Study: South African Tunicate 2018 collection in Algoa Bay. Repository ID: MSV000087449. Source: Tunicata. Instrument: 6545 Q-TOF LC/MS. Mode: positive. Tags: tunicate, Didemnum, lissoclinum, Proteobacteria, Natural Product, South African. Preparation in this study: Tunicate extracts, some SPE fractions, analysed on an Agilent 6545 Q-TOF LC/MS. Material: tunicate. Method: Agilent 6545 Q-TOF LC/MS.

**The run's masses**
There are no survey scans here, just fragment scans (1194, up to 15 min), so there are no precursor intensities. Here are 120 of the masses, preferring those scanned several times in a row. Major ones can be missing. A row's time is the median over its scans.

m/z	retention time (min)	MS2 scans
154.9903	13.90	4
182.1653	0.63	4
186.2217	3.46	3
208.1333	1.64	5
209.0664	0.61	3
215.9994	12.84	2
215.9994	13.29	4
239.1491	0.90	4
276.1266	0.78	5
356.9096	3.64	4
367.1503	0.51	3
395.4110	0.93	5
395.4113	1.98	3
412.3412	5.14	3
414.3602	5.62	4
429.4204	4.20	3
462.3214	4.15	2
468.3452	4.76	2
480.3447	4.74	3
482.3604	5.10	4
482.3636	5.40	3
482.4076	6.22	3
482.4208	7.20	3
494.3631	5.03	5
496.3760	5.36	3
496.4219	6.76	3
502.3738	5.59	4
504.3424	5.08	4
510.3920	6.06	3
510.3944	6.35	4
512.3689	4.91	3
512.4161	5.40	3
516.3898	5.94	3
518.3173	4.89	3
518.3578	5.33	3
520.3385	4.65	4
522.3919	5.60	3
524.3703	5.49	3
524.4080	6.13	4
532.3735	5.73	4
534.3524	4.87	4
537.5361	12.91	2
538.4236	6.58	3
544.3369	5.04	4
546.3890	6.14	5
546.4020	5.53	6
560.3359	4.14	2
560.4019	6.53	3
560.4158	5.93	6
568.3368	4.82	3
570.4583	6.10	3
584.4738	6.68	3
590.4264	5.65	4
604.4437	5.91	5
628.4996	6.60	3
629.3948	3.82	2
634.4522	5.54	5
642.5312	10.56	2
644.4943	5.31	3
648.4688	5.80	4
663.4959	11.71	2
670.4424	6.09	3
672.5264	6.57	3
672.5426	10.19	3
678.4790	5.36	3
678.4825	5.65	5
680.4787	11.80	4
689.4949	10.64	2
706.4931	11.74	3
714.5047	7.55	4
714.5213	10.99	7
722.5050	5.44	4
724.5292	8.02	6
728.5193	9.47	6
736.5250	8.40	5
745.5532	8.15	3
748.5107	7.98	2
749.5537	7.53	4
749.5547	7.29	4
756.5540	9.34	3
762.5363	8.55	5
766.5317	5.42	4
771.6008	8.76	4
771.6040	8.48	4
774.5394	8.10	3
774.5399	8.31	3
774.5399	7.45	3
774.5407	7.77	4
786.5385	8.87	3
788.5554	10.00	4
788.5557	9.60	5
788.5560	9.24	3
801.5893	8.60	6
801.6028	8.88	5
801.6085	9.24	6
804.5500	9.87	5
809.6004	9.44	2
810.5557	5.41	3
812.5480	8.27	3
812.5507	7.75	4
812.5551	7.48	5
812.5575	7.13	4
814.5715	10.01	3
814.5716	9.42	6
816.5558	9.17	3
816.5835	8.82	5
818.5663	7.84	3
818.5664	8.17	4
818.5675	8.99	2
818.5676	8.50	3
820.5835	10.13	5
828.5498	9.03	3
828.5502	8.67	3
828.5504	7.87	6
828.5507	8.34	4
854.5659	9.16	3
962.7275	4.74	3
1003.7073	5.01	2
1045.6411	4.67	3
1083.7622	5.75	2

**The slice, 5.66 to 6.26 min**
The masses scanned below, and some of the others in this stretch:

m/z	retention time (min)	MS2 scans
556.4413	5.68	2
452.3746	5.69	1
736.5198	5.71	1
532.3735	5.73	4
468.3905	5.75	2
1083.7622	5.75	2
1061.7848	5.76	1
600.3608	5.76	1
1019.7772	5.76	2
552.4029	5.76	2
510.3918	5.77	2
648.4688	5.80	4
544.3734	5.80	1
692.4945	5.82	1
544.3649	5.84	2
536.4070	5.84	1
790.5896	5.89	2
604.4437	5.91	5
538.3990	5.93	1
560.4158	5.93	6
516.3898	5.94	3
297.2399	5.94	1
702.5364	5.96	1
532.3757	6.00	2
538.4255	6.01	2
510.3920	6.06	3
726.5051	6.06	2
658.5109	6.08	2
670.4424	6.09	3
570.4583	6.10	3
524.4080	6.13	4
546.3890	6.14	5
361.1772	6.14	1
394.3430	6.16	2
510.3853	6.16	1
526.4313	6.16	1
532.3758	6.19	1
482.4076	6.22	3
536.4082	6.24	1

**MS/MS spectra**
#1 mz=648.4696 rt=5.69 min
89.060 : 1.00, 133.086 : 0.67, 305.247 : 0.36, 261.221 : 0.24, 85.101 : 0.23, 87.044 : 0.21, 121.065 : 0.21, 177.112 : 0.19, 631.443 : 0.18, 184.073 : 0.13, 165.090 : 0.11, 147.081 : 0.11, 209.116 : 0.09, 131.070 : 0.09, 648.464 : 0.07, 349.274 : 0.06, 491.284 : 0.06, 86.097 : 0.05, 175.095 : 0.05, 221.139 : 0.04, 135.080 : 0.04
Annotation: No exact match. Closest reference: Nonoxynol-9, CCCCCCCCCc1ccc(OCCOCCOCCOCCOCCOCCOCCOCCOCCO)cc1 ([M+NH4]+ 634.4525), shifted by +14.0157 (+CH2). So [M+NH4]+ of C34H62O10. Suggests one more CH2 (methylated form or homolog). The link is tentative.
Fragment ions: 85.101: C6H13+; 87.044: C4H7O2+; 121.065: C8H9O+; 131.070: C6H11O3+; 135.080: C9H11O+; 147.081: C10H11O+; 165.090: C10H13O2+; 175.095: C8H15O4+; 209.116: C12H17O3+; 261.221: C18H29O+; 305.247: C20H33O2+; 349.274: C22H37O3+; 491.284: C24H43O10+; 631.443: C34H63O10+ (loss of NH3); 648.464: C34H66NO10+ precursor

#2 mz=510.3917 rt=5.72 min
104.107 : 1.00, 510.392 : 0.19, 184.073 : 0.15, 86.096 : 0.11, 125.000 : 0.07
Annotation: Likely the lipid LPC O-18:0 (C26H56NO6P, [M+H]+). (p = 0.77).
Fragment ions: 86.096: C5H12N+; 104.107: C5H14NO+; 125.000: C2H6O4P+; 510.392: C26H57NO6P+ precursor

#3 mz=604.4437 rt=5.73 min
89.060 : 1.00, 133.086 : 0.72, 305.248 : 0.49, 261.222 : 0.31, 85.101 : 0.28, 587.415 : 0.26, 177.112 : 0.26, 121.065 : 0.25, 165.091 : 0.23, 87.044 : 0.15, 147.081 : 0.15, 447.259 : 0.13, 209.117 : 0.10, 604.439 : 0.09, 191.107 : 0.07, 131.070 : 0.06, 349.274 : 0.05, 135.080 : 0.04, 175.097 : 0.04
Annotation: Level 3: related to the [M+NH4]+ ion of Nonoxynol-9, CCCCCCCCCc1ccc(OCCOCCOCCOCCOCCOCCOCCOCCOCCO)cc1, with -CH2O (-30.0106 Da). Ion C32H62NO9+, neutral C32H58O9. The link is tentative.
Fragment ions: 85.101: C6H13+; 87.044: C4H7O2+; 121.065: C8H9O+; 131.070: C6H11O3+; 135.080: C9H11O+; 147.081: C10H11O+; 165.091: C10H13O2+; 175.097: C8H15O4+; 191.107: C12H15O2+; 209.117: C12H17O3+; 261.222: C18H29O+; 305.248: C20H33O2+; 587.415: C32H59O9+ (loss of NH3); 604.439: C32H62NO9+ precursor

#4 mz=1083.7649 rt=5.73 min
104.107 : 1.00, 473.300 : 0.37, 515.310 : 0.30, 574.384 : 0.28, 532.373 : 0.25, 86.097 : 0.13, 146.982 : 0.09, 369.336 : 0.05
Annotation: Small ions: 104.107 C5H14NO+, 86.097 C5H12N+. Possible markers: 104.107 (choline). No formula scored well. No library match.

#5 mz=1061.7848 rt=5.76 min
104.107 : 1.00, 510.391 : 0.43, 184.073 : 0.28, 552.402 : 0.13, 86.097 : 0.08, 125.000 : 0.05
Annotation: Small ions: 104.107 C5H14NO+, 86.097 C5H12N+. Possible markers: 104.107 (choline). No formula scored well. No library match.

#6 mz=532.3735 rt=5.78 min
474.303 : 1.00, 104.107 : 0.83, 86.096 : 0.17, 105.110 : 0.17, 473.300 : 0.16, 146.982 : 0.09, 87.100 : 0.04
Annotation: Elutes with scan 2, and the two masses fit one molecule, C26H56NO6P, as [M+H]+ there and [M+Na]+ here. Lipid LPC O-18:0 (C26H56NO6P, [M+Na]+), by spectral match.
Fragment ions: 86.096: C5H12N+; 104.107: C5H14NO+; 146.982: C2H5NaO4P+; 473.300: C23H47NaO6P+ (loss of C3H9N)

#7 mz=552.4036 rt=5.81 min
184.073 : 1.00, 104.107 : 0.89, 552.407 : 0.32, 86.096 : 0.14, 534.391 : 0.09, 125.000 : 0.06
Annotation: [M+H]+ of LPC 20:0, C28H58NO7P (rule-based lipid annotation).
Fragment ions: 86.096: C5H12N+; 104.107: C5H14NO+; 125.000: C2H6O4P+; 534.391: C28H57NO6P+ (loss of H2O); 552.407: C28H59NO7P+ precursor

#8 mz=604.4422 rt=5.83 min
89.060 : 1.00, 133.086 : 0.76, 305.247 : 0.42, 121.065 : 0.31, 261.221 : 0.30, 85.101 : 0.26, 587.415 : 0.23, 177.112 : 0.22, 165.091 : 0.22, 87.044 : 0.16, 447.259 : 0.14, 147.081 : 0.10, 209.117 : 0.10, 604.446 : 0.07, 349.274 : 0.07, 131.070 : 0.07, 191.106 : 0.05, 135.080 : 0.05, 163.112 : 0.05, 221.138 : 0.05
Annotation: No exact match. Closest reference: Nonoxynol-9, CCCCCCCCCc1ccc(OCCOCCOCCOCCOCCOCCOCCOCCOCCO)cc1 ([M+NH4]+ 634.4525), shifted by -30.0106 (-CH2O). Formula C32H58O9, [M+NH4]+. The scaffold is a hypothesis.
Fragment ions: 85.101: C6H13+; 87.044: C4H7O2+; 121.065: C8H9O+; 131.070: C6H11O3+; 135.080: C9H11O+; 147.081: C10H11O+; 163.112: C11H15O+; 165.091: C10H13O2+; 191.106: C12H15O2+; 209.117: C12H17O3+; 261.221: C18H29O+; 305.247: C20H33O2+; 587.415: C32H59O9+ (loss of NH3); 604.446: C32H62NO9+ precursor

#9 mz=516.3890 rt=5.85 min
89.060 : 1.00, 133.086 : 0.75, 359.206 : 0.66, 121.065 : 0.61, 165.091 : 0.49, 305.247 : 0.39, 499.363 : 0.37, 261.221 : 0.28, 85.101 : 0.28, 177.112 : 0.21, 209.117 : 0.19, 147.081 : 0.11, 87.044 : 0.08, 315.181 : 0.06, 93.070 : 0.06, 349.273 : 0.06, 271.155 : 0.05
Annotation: [M+NH4]+ of C28H50O7; a weak lead is CCCCCCCCCCc1ccc(OCCOCCOCCOCCOCCOCCO)cc1 or something close to it. (p = 0.52). Likely class: Benzene and substituted derivatives.
Structure candidates for C28H50O7 [M+NH4]+, most likely first: CCCCCCCCCCc1ccc(OCCOCCOCCOCCOCCOCCO)cc1, p=30%; CCCCCCCC(C)(C)c1ccc(OCCOCCOCCOCCOCCOCCO)cc1 (in silico), p=3%; none of these, p=67%
Fragment ions: 85.101: C6H13+; 87.044: C4H7O2+; 93.070: C7H9+; 121.065: C8H9O+; 147.081: C10H11O+; 165.091: C10H13O2+; 209.117: C12H17O3+; 261.221: C18H29O+; 271.155: C14H23O5+; 315.181: C16H27O6+; 359.206: C18H31O7+; 499.363: C28H51O7+ (loss of NH3)

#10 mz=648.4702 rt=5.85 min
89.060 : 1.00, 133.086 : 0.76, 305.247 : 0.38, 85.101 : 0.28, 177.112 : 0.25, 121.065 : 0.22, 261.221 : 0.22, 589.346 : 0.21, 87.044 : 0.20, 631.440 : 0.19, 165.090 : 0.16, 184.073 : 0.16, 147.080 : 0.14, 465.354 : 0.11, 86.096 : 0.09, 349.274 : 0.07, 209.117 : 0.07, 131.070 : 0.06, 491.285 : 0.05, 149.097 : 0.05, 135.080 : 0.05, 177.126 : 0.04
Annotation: Ion formula C34H66NO10+; adduct and structure open. (p = 1.00).
Fragment ions: 85.101: C6H13+; 87.044: C4H7O2+; 121.065: C8H9O+; 131.070: C6H11O3+; 135.080: C9H11O+; 147.080: C10H11O+; 149.097: C10H13O+; 165.090: C10H13O2+; 177.126: C12H17O+; 209.117: C12H17O3+; 261.221: C18H29O+; 305.247: C20H33O2+; 349.274: C22H37O3+; 491.285: C24H43O10+; 631.440: C34H63O10+ (loss of NH3)

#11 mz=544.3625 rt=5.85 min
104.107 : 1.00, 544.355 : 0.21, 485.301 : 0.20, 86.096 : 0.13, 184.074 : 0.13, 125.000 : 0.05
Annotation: Small ions: 104.107 C5H14NO+, 86.096 C5H12N+. Possible markers: 104.107 (choline). No formula scored well. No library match.

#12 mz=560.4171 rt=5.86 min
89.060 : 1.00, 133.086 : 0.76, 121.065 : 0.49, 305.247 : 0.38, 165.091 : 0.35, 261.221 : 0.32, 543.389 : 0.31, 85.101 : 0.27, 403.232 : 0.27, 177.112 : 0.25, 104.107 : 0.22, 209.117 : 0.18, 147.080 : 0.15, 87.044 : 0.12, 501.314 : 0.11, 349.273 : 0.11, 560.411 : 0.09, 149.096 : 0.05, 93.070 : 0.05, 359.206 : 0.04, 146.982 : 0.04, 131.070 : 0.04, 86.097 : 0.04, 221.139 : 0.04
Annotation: Ion formula C30H58NO8+; adduct and structure open. (p = 0.99).
Fragment ions: 85.101: C6H13+; 87.044: C4H7O2+; 93.070: C7H9+; 121.065: C8H9O+; 131.070: C6H11O3+; 147.080: C10H11O+; 149.096: C10H13O+; 165.091: C10H13O2+; 209.117: C12H17O3+; 261.221: C18H29O+; 305.247: C20H33O2+; 359.206: C18H31O7+; 403.232: C20H35O8+; 543.389: C30H55O8+ (loss of NH3); 560.411: C30H58NO8+ precursor

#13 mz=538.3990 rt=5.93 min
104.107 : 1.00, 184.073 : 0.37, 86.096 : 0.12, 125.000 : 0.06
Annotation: Small ions: 104.107 C5H14NO+, 86.096 C5H12N+. Possible markers: 104.107 (choline). No formula scored well. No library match.

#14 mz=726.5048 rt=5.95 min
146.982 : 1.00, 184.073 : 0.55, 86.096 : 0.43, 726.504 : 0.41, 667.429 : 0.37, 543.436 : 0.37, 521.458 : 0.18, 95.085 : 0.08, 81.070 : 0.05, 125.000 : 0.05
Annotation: Lipid PC 30:1 (C38H74NO8P, [M+Na]+); chains and positions are not fixed. (p = 0.91).
Fragment ions: 81.070: C6H9+; 86.096: C5H12N+; 95.085: C7H11+; 146.982: C2H5NaO4P+; 521.458: C33H61O4+; 543.436: C33H60NaO4+; 667.429: C35H65NaO8P+ (loss of C3H9N); 726.504: C38H74NNaO8P+ precursor

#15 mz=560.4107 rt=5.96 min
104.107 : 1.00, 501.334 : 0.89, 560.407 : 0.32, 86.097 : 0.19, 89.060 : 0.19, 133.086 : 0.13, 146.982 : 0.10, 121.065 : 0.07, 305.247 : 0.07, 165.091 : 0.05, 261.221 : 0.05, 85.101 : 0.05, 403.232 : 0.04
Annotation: Small ions: 104.107 C5H14NO+, 89.060 C4H9O2+, 86.097 C5H12N+. Possible markers: 104.107 (choline), 89.060 (polyethylene glycol unit), 86.097 (leucine or isoleucine immonium). No formula scored well. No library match.

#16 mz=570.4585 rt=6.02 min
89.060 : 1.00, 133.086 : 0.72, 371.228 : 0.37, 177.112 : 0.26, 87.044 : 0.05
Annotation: Ion C29H64NO9+, likely [M+NH4]+ of C29H60O9; structure open. (p = 0.96). Likely class: Organooxygen compounds.
Structure candidates for C29H60O9 [M+NH4]+, most likely first: CCCCCCCCCCCC(C)OCCOCCOCCOCCOCCOCCOCCOCCO, p=26%; CCCCCCCCCCCCCOCCOCCOCCOCCOCCOCCOCCOCCO, p=14%; CCCCCCCCCCC(CC)OCCOCCOCCOCCOCCOCCOCCOCCO (in silico), p=4%; CCCCCCC(CCCCCC)OCCOCCOCCOCCOCCOCCOCCOCCO (in silico), p=3%; none of these, p=53%
Fragment ions: 87.044: C4H7O2+; 89.060: C4H9O2+; 133.086: C6H13O3+; 177.112: C8H17O4+; 371.228: C16H35O9+

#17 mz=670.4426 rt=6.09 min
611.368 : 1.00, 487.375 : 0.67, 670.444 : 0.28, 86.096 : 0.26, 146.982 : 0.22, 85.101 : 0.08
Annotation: Ion C34H66NNaO8P+, likely [M+Na]+ of C34H66NO8P; structure open. (p = 0.97). Likely class: Glycerophospholipids.
Fragment ions: 85.101: C6H13+; 86.096: C5H12N+; 146.982: C2H5NaO4P+; 611.368: C31H57NaO8P+ (loss of C3H9N); 670.444: C34H66NNaO8P+ precursor

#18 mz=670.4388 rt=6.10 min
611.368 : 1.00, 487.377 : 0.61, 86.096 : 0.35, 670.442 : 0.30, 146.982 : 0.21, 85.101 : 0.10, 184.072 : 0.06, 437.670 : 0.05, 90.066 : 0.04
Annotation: Ion C34H66NNaO8P+, likely [M+Na]+ of C34H66NO8P; structure open. (p = 0.97). Likely class: Glycerophospholipids.
Fragment ions: 85.101: C6H13+; 86.096: C5H12N+; 146.982: C2H5NaO4P+; 611.368: C31H57NaO8P+ (loss of C3H9N); 670.442: C34H66NNaO8P+ precursor

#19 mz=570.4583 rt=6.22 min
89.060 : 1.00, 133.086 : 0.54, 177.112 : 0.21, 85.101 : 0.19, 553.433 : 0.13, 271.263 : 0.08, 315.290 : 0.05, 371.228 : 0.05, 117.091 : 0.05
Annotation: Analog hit: Polidocanol | CCCCCCCCCCCCOCCOCCOCCOCCOCCOCCOCCOCCOCCO | [M+NH4]+ | delta -30.0106 | -CH2O. Formula C29H60O9, [M+NH4]+. The link is tentative.
Fragment ions: 85.101: C6H13+; 89.060: C4H9O2+; 117.091: C6H13O2+; 133.086: C6H13O3+; 177.112: C8H17O4+; 271.263: C17H35O2+; 371.228: C16H35O9+; 553.433: C29H61O9+ (loss of NH3)

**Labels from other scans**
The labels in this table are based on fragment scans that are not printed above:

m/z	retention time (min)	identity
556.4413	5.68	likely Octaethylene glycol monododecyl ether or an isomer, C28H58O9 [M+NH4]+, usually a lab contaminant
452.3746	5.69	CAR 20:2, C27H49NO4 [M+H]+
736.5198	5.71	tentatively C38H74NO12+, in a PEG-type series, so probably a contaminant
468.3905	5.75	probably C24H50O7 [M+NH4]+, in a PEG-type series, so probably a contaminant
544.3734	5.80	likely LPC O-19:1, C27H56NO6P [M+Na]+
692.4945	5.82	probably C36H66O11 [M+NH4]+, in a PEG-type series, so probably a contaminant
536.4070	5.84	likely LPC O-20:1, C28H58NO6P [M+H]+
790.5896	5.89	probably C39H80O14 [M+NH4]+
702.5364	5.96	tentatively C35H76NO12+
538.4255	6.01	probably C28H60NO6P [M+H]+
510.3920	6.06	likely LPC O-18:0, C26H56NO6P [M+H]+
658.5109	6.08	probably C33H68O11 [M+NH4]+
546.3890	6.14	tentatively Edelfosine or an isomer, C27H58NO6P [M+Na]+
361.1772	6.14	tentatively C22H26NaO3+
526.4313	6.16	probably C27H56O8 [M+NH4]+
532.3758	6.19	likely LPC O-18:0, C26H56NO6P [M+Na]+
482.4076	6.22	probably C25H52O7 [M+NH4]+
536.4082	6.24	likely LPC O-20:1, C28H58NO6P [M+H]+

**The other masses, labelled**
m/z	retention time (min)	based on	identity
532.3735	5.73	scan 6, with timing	probably [M+Na]+ of the molecule that gives 510.3918 (likely LPC O-18:0)
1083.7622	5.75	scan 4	unlabelled
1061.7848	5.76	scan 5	unlabelled
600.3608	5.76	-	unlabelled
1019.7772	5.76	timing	probably [2M+H]+ of the molecule that gives 510.3918 (likely LPC O-18:0)
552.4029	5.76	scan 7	LPC 20:0, C28H58NO7P [M+H]+
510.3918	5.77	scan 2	likely LPC O-18:0, C26H56NO6P [M+H]+
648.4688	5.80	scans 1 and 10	probably C34H62O10 [M+NH4]+, in a PEG-type series, so probably a contaminant
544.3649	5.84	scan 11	unlabelled
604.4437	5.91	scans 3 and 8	probably C32H58O9 [M+NH4]+, in a PEG-type series, so probably a contaminant
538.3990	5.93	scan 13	unlabelled
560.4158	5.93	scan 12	C30H58NO8+, in a PEG-type series, so probably a contaminant
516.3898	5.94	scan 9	tentatively CCCCCCCCCCc1ccc(OCCOCCOCCOCCOCCOCCO)cc1 or an isomer, C28H50O7 [M+NH4]+, usually a lab contaminant
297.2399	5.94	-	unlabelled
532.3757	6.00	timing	probably [M+Na]+ of the molecule that gives 510.3920 (likely LPC O-18:0)
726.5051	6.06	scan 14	PC 30:1, C38H74NO8P [M+Na]+
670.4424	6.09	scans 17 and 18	probably C34H66NO8P [M+Na]+
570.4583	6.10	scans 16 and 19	probably C29H60O9 [M+NH4]+
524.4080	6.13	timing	probably [M+H]+ of the molecule that gives 546.3890 (tentatively Edelfosine or an isomer)
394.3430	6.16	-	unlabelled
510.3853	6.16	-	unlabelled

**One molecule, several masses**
- At 5.77 min, 3 masses probably come from one molecule, likely LPC O-18:0 (C26H56NO6P): 510.3918 [M+H]+, 532.3735 [M+Na]+ and 1019.7772 [2M+H]+.
- At 6.06 min, 2 masses probably come from one molecule, likely LPC O-18:0 (C26H56NO6P): 510.3920 [M+H]+ and 532.3757 [M+Na]+.
- At 6.14 min, 2 masses probably come from one molecule, tentatively Edelfosine or an isomer (C27H58NO6P): 546.3890 [M+Na]+ and 524.4080 [M+H]+.